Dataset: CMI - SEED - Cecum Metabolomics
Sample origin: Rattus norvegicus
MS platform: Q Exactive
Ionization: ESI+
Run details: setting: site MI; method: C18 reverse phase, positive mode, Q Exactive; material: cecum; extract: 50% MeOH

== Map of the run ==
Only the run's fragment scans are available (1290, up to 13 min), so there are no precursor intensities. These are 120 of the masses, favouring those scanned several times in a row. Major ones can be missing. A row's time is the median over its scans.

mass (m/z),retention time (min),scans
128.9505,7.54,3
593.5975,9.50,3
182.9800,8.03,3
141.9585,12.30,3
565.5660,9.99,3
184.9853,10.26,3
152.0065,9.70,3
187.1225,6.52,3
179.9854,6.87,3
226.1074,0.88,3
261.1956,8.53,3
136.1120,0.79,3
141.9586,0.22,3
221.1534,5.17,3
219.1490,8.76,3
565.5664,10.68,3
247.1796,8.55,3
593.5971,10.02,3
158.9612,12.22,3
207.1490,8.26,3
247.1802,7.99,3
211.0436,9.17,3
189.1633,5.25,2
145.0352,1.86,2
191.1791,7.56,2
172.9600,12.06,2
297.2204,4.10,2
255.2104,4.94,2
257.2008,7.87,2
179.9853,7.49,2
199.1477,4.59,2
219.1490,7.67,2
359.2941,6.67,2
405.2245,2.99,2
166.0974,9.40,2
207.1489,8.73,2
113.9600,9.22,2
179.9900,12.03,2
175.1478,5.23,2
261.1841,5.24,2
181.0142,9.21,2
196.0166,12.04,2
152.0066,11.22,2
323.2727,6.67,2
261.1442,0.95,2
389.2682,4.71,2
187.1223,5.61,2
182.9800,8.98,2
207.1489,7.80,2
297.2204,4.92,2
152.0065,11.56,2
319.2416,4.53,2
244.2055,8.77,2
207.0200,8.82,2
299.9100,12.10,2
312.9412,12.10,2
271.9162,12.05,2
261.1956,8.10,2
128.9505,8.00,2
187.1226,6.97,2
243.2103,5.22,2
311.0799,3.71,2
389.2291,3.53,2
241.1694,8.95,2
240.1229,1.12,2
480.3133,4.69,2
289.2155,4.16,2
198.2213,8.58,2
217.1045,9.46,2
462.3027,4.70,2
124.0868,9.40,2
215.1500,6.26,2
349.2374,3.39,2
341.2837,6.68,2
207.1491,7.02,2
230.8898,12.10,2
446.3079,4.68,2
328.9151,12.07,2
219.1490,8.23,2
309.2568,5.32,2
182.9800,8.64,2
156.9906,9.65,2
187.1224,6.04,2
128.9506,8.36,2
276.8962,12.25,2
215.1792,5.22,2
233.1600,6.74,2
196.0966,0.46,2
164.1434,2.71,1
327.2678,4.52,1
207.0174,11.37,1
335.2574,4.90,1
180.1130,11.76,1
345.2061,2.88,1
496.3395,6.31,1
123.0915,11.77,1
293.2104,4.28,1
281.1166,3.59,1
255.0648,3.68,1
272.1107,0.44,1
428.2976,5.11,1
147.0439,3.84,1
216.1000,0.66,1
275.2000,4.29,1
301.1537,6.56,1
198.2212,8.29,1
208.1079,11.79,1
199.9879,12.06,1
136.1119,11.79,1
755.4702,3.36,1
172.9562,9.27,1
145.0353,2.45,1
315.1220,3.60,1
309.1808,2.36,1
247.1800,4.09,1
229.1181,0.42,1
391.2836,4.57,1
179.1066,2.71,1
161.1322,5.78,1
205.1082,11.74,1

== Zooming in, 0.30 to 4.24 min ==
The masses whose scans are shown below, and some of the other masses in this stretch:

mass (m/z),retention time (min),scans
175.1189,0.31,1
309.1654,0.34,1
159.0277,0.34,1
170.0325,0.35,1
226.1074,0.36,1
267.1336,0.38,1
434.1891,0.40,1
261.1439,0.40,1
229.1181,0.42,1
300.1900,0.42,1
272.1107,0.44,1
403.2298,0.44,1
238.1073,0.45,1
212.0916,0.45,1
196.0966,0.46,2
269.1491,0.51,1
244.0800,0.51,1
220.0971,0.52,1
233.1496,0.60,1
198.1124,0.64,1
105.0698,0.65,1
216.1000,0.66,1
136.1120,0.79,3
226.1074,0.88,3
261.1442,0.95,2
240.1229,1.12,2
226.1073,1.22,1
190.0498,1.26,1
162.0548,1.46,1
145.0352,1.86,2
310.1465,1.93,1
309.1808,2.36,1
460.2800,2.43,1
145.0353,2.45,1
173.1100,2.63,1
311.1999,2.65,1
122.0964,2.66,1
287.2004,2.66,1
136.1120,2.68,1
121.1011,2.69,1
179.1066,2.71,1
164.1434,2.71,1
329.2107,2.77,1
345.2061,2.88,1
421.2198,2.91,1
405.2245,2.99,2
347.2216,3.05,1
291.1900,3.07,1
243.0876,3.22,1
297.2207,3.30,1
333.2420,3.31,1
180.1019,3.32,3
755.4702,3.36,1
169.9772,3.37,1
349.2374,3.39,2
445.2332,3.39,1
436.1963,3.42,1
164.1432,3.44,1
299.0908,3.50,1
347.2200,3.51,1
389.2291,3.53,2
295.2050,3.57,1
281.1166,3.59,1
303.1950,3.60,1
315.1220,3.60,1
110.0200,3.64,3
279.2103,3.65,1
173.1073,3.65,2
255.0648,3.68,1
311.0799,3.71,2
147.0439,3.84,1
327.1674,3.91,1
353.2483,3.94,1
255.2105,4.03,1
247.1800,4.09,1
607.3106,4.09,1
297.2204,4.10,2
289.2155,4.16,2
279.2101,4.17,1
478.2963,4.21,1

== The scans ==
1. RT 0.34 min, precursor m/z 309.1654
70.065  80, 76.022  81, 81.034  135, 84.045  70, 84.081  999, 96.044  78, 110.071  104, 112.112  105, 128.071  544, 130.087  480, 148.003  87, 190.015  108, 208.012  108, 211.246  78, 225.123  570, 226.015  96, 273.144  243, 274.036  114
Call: Mass differences fit 2 H2O to 273.144. Fragments: 273.144 C12H21N2O5+, 225.123 C11H17N2O3+, 130.087 C6H12NO2+, 128.071 C6H10NO2+, 84.081 C5H10N+, 81.034 C5H5O+. [M+H]+ of C12H24N2O7; best candidate, uncertain: fructosyl-lysine, NC(CCCCNCC(=O)C(O)C(O)C(O)CO)C(=O)O. (p = 0.66). Class: Carboxylic acids and derivatives.
Structure candidates for C12H24N2O7 [M+H]+, most likely first: fructosyl-lysine, NC(CCCCNCC(=O)C(O)C(O)C(O)CO)C(=O)O 66%; not listed 34%

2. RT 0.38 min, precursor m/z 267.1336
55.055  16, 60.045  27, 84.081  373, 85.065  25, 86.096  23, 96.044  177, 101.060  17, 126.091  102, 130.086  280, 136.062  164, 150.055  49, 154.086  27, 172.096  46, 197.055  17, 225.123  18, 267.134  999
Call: The ion is C13H19N2O4+. (p = 0.96). Class: Carboxylic acids and derivatives.
Structure candidates for C13H18N2O4 [M+H]+, most likely first: CC(=O)NC(CCCCn1ccc(=O)cc1)C(=O)O (in silico) 12%; CC(=O)NC(CCCC[n+]1cccc(O)c1)C(=O)[O-] (in silico) 3%; not listed 85%

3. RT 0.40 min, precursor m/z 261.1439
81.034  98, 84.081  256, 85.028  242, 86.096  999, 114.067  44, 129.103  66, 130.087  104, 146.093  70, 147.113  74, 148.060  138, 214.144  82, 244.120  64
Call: Characteristic ions: 86.096 leucine/isoleucine immonium. Tentative: Leu-Glu (C11H20N2O5, [M+H]+), CC(C)CC(N)C(=O)NC(CCC(=O)O)C(=O)O, or a close isomer. Belongs to Organic acids and derivatives > Carboxylic acids and derivatives.

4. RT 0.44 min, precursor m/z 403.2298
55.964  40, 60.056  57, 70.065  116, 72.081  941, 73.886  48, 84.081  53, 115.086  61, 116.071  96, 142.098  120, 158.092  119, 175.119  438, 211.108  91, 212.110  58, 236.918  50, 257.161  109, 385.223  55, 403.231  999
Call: Ion C16H31N6O6+, likely [M+H]+ of C16H30N6O6; structure open. (p = 0.98) Class: Polypeptides.

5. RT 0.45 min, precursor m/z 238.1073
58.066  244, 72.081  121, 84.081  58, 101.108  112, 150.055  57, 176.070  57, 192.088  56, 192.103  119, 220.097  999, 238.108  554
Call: Assigned ions: 220.097 C12H14NO3+, 72.081 C4H10N+, 58.066 C3H8N+. Ion C12H16NO4+, likely [M+H]+ of C12H15NO4; structure open. (p = 0.88).
Structure candidates for C12H15NO4 [M+H]+, most likely first: 4-(4-carboxybutylamino)benzoic acid, O=C(O)CCCCNc1ccc(C(=O)O)cc1 15%; not listed 85%

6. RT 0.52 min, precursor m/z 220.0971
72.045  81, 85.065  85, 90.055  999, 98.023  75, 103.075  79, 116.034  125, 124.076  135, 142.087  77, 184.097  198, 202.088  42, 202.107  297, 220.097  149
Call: Best ion formula, uncertain: C12H14NO3+. (p = 0.71)

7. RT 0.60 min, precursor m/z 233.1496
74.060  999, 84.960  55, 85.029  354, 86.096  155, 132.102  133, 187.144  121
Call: Fragment formulas: 132.102 C6H14NO2+, 86.096 C5H12N+, 85.029 C4H5O2+, 74.060 C3H8NO+. Ion C10H21N2O4+, likely [M+H]+ of C10H20N2O4; structure open. (p = 0.97) Class: Carboxylic acids and derivatives.

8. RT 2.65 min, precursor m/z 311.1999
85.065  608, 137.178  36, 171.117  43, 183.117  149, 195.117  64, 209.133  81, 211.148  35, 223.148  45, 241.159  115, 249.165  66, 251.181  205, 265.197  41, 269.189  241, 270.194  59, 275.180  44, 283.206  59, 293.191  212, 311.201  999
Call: Peaks explained: 293.191 C21H25O+, 241.159 C17H21O+, 183.117 C14H15+, 85.065 C5H9O+. The ion is C21H27O2+. (p = 0.99).
Structure candidates, most likely first: CC(=O)C1CC=C2C3=C(CCC21C)C1(C)CCC(=O)C=C1CC3 as [M+H]+ 26%; CC(=O)C1CCC2C3C=CC4=CC(=O)CCC4(C)C3C(O)CC12C as [M+H-H2O]+ 9%; 12ss-Hydroxy-pregna-4,6-dien-3,20-dion, CC(=O)C1CCC2C3C=CC4=CC(=O)CCC4(C)C3CC(O)C12C as [M+H-H2O]+ 8%; not listed 57%

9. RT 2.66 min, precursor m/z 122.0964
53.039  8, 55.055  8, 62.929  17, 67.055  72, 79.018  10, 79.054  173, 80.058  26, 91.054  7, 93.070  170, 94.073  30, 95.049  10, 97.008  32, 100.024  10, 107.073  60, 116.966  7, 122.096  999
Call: Ion C8H12N+, likely [M+H]+ of C8H11N; structure open. (p = 0.96)

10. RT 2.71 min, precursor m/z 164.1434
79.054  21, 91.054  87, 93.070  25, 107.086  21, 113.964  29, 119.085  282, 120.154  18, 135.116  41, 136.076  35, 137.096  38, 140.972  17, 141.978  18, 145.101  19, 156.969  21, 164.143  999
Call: Peaks explained: 119.085 C9H11+, 91.054 C7H7+. The ion is C11H18N+. (p = 1.00)

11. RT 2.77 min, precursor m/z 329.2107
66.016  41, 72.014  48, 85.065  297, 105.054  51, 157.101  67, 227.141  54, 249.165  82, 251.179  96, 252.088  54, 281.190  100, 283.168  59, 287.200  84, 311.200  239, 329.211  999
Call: The ion is C21H29O3+. (p = 1.00)

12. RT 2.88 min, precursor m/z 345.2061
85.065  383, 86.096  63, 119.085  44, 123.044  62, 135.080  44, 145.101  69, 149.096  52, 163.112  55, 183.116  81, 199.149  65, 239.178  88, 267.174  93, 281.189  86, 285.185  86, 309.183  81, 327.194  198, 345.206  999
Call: Peaks explained: 327.194 C21H27O3+, 285.185 C19H25O2+, 281.189 C20H25O+, 267.174 C19H23O+, 183.116 C14H15+, 85.065 C5H9O+. Precursor ion composition C21H29O4+; no structure assigned.

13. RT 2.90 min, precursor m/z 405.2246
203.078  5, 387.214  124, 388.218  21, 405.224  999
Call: The ion is C21H34NaO6+. (p = 0.93).
Structure candidates for C21H34O6 [M+Na]+, most likely first: Bicycloalternarene A, CC(C)=CCCC(C)(O)C(O)CCC(C)(O)C1CC2=C(CCC(O)C2=O)O1 13%; Bicycloalternarene B, CC(=CCCC(C)(O)C1CC2=C(CCC(O)C2=O)O1)CCC(O)C(C)(C)O 5%; not listed 82%

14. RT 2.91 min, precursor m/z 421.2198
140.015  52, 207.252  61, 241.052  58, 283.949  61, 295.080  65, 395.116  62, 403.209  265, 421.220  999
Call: Mass differences fit H2O to 403.209. Best ion formula, uncertain: C21H34NaO7+.

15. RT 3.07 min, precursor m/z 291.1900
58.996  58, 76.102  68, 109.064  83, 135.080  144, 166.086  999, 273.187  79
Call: No formula scored well. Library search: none.

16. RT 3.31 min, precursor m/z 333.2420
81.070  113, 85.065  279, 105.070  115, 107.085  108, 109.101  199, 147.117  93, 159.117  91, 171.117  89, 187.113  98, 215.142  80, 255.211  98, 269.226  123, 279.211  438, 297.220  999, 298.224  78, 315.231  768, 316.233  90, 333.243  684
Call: Mass differences fit H2O to 315.231, 3 H2O to 279.211, CH2O2 + H2O to 269.226. The ion is C21H33O3+. (p = 1.00) Class: Steroids and steroid derivatives.

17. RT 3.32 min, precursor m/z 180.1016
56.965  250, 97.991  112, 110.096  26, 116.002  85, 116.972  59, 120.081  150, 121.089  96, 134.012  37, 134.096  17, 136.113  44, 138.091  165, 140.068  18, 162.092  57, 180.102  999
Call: Mass differences fit H2O to 162.092, C2H2O to 138.091, CO2 to 136.113, C2H4O2 to 120.081. The ion is C10H14NO2+.

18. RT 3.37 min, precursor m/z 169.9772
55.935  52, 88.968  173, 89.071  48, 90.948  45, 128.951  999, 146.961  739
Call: Reads as inorganic or metal-containing ion. (p = 0.80)

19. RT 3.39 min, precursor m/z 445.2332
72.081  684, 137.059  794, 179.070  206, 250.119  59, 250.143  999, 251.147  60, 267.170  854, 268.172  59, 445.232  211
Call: Assigned ions: 267.170 C14H23N2O3+, 250.143 C14H20NO3+, 137.059 C8H9O2+, 72.081 C4H10N+. [M+H]+ of C24H32N2O6; best candidate, uncertain: JBIR-94, COc1cc(CCC(=O)NCCCCNC(=O)CCc2ccc(O)c(OC)c2)ccc1O. (p = 0.70). Class: Phenols.
Structure candidates for C24H32N2O6 [M+H]+, most likely first: JBIR-94, COc1cc(CCC(=O)NCCCCNC(=O)CCc2ccc(O)c(OC)c2)ccc1O 70%; not listed 30%

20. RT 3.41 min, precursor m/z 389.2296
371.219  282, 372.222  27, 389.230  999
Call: Mass differences fit H2O to 371.219. [M+Na]+ of C21H34O5; best candidate, uncertain: Arbaprostil, CCCCCC(C)(O)C=CC1C(O)CC(=O)C1CC=CCCCC(=O)O. (p = 0.65). Class: Fatty Acyls.
Structure candidates for C21H34O5 [M+Na]+, most likely first: Arbaprostil, CCCCCC(C)(O)C=CC1C(O)CC(=O)C1CC=CCCCC(=O)O 65%; Prostaglandin E2 methyl ester, CCCCCC(O)C=CC1C(O)CC(=O)C1CC=CCCCC(=O)OC 4%; CCCCCC(O)C=CC1C(CCCCCCC(=O)O)=C(C=O)CC1O 3%; not listed 28%

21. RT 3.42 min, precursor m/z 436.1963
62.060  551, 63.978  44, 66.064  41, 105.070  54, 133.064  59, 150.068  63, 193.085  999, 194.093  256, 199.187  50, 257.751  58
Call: Low-mass fragments fit 105.070 C8H9+, 62.060 C2H8NO+. No formula scored well. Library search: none.

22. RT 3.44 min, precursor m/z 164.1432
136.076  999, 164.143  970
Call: The ion is C11H18N+.

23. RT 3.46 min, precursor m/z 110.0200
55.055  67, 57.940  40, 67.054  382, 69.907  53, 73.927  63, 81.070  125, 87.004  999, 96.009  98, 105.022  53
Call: Reads as inorganic or metal-containing ion. A better scan would help confirm this. (p = 0.90)

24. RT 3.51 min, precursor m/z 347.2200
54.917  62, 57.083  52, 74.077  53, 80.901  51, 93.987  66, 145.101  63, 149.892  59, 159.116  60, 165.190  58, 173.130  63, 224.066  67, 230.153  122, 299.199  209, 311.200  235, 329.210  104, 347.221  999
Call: Mass differences fit H2O to 329.210, 2 H2O to 311.200. The ion is C21H31O4+. A better scan would help confirm this. (p = 0.94).
Structure candidates for C21H30O4 [M+H]+, most likely first: Corticosterone, CC12CCC(=O)C=C1CCC1C2C(O)CC2(C)C(C(=O)CO)CCC12 24%; CC(=O)OC1CCC2(C)C(=CCC3C2CC(O)C2(C)C(=O)CCC32)C1 3%; CC(=O)OC1CCC2(C)C(=CCC3C4CCC(=O)C4(C)CC(O)C32)C1 3%; not listed 70%

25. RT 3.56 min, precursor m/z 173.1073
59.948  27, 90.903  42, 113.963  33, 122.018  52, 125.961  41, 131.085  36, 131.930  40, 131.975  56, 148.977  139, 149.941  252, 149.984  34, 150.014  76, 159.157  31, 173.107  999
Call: Reads as inorganic or metal-containing ion. (p = 0.80)

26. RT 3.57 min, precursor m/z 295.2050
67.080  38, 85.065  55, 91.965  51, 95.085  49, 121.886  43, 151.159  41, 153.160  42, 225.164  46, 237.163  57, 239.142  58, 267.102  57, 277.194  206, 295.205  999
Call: Mass differences fit H2O to 277.194, C4H8 to 239.142. Best ion formula, uncertain: C21H27O+. (p = 0.82).
Structure candidates, most likely first: CC1CC=C2C3=C(CCC21)C1(C)CCC(=O)C=C1C1(CC1)C3 as [M+H]+ 28%; dydrogesterone, CC(=O)C1CCC2C3C=CC4=CC(=O)CCC4(C)C3CCC12C as [M+H-H2O]+ 6%; not listed 66%

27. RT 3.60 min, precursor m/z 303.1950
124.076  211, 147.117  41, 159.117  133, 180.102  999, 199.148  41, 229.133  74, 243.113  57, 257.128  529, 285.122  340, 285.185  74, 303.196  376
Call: The ion is C19H27O3+. A better scan would help confirm this. Some main peaks are unassigned, so the spectrum may be mixed.

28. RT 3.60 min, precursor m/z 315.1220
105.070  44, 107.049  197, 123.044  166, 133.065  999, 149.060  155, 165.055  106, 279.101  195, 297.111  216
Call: Mass differences fit H2O to 297.111, 2 H2O to 279.101. Ion C18H19O5+, likely [M+H]+ of C18H18O5; structure open. (p = 0.98). Class: Furanoid lignans.
Structure candidates for C18H18O5 [M+H]+, most likely first: 5-Hydroxyenterolactone, O=C1OCC(Cc2cccc(O)c2)C1Cc1cc(O)cc(O)c1 26%; 4'-Hydroxyenterolactone, O=C1OCC(Cc2ccc(O)c(O)c2)C1Cc1cccc(O)c1 10%; 4-Hydroxyenterolactone, O=C1OCC(Cc2cccc(O)c2)C1Cc1ccc(O)c(O)c1 8%; 6'-Hydroxyenterolactone, O=C1OCC(Cc2cc(O)ccc2O)C1Cc1cccc(O)c1 4%; 6-Hydroxyenterolactone, O=C1OCC(Cc2cccc(O)c2)C1Cc1cc(O)ccc1O 4%; not listed 48%

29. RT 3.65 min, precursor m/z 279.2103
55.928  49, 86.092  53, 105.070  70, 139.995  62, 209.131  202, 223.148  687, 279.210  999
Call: Mass differences fit C4H8 to 223.148. Assigned ions: 223.148 C17H19+, 105.070 C8H9+. Best ion formula, uncertain: C21H27+. (p = 0.71)

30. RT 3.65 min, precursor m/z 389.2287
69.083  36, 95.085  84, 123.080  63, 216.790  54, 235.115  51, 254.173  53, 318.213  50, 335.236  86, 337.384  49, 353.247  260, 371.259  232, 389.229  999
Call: Best ion formula, uncertain: C21H34NaO5+. A better scan would help confirm this.

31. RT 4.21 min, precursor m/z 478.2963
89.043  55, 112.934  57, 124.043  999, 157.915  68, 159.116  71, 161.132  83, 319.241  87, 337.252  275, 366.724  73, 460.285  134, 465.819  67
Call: Mass differences fit H2O to 460.285. Low-mass fragments fit 161.132 C12H17+, 159.116 C12H15+. No formula scored well. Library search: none.

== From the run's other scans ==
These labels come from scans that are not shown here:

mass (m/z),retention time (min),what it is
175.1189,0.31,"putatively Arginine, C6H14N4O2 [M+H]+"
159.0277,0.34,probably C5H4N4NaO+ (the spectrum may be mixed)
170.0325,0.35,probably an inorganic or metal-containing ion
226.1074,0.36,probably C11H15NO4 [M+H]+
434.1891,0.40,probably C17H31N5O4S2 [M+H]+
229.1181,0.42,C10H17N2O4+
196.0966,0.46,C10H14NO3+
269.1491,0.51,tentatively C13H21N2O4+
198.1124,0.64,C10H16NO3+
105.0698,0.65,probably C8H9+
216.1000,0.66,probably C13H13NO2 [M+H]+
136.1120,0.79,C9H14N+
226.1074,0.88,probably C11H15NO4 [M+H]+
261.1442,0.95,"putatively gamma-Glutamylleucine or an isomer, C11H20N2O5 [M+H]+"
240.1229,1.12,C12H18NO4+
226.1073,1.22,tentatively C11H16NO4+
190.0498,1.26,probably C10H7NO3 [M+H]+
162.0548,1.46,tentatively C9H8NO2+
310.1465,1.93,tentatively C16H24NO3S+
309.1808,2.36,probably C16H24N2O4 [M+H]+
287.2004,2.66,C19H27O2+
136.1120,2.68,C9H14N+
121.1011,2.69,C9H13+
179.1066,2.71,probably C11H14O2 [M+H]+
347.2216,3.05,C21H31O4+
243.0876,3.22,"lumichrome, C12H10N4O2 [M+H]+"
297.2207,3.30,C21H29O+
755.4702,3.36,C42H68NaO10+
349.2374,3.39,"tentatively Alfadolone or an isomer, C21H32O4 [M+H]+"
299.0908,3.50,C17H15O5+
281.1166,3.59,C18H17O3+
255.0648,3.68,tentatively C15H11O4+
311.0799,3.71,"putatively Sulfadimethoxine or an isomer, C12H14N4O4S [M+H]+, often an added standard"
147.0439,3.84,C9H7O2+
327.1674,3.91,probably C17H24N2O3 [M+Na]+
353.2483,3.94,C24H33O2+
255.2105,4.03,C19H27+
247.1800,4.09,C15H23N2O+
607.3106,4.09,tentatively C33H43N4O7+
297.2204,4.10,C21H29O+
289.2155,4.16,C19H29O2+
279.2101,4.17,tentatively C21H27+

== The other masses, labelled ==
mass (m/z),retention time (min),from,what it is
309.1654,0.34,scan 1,"tentatively fructosyl-lysine, C12H24N2O7 [M+H]+"
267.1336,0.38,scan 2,C13H19N2O4+
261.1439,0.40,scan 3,"tentatively Leu-Glu or an isomer, C11H20N2O5 [M+H]+"
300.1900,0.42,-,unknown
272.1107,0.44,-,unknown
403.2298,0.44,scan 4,probably C16H30N6O6 [M+H]+
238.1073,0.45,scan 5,probably C12H15NO4 [M+H]+
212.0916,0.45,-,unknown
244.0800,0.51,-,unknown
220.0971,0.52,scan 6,tentatively C12H14NO3+
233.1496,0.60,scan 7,probably C10H20N2O4 [M+H]+
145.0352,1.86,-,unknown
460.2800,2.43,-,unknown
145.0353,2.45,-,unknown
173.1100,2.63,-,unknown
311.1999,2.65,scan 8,C21H27O2+
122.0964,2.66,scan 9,probably C8H11N [M+H]+
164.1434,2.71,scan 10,C11H18N+
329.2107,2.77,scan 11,C21H29O3+
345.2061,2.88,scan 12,C21H29O4+
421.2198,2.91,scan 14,tentatively C21H34NaO7+
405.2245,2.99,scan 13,C21H34NaO6+
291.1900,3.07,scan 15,unknown
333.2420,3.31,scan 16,C21H33O3+
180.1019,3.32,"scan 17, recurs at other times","probably C10H14NO2+ (perhaps background, or a peak's tail)"
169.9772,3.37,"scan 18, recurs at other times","probably an inorganic or metal-containing ion (perhaps background, or a peak's tail)"
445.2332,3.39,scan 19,"tentatively JBIR-94, C24H32N2O6 [M+H]+"
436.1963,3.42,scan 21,unknown
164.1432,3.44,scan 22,probably C11H18N+
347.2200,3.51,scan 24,probably C21H31O4+
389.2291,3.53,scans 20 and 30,"tentatively Arbaprostil, C21H34O5 [M+Na]+"
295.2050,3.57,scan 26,tentatively C21H27O+
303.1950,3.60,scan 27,probably C19H27O3+ (the spectrum may be mixed)
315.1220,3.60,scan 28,probably C18H18O5 [M+H]+
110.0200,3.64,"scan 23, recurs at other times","probably an inorganic or metal-containing ion (perhaps background, or a peak's tail)"
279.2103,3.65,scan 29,tentatively C21H27+
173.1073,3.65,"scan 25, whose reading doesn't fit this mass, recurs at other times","unknown (perhaps background, or a peak's tail)"
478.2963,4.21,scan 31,unknown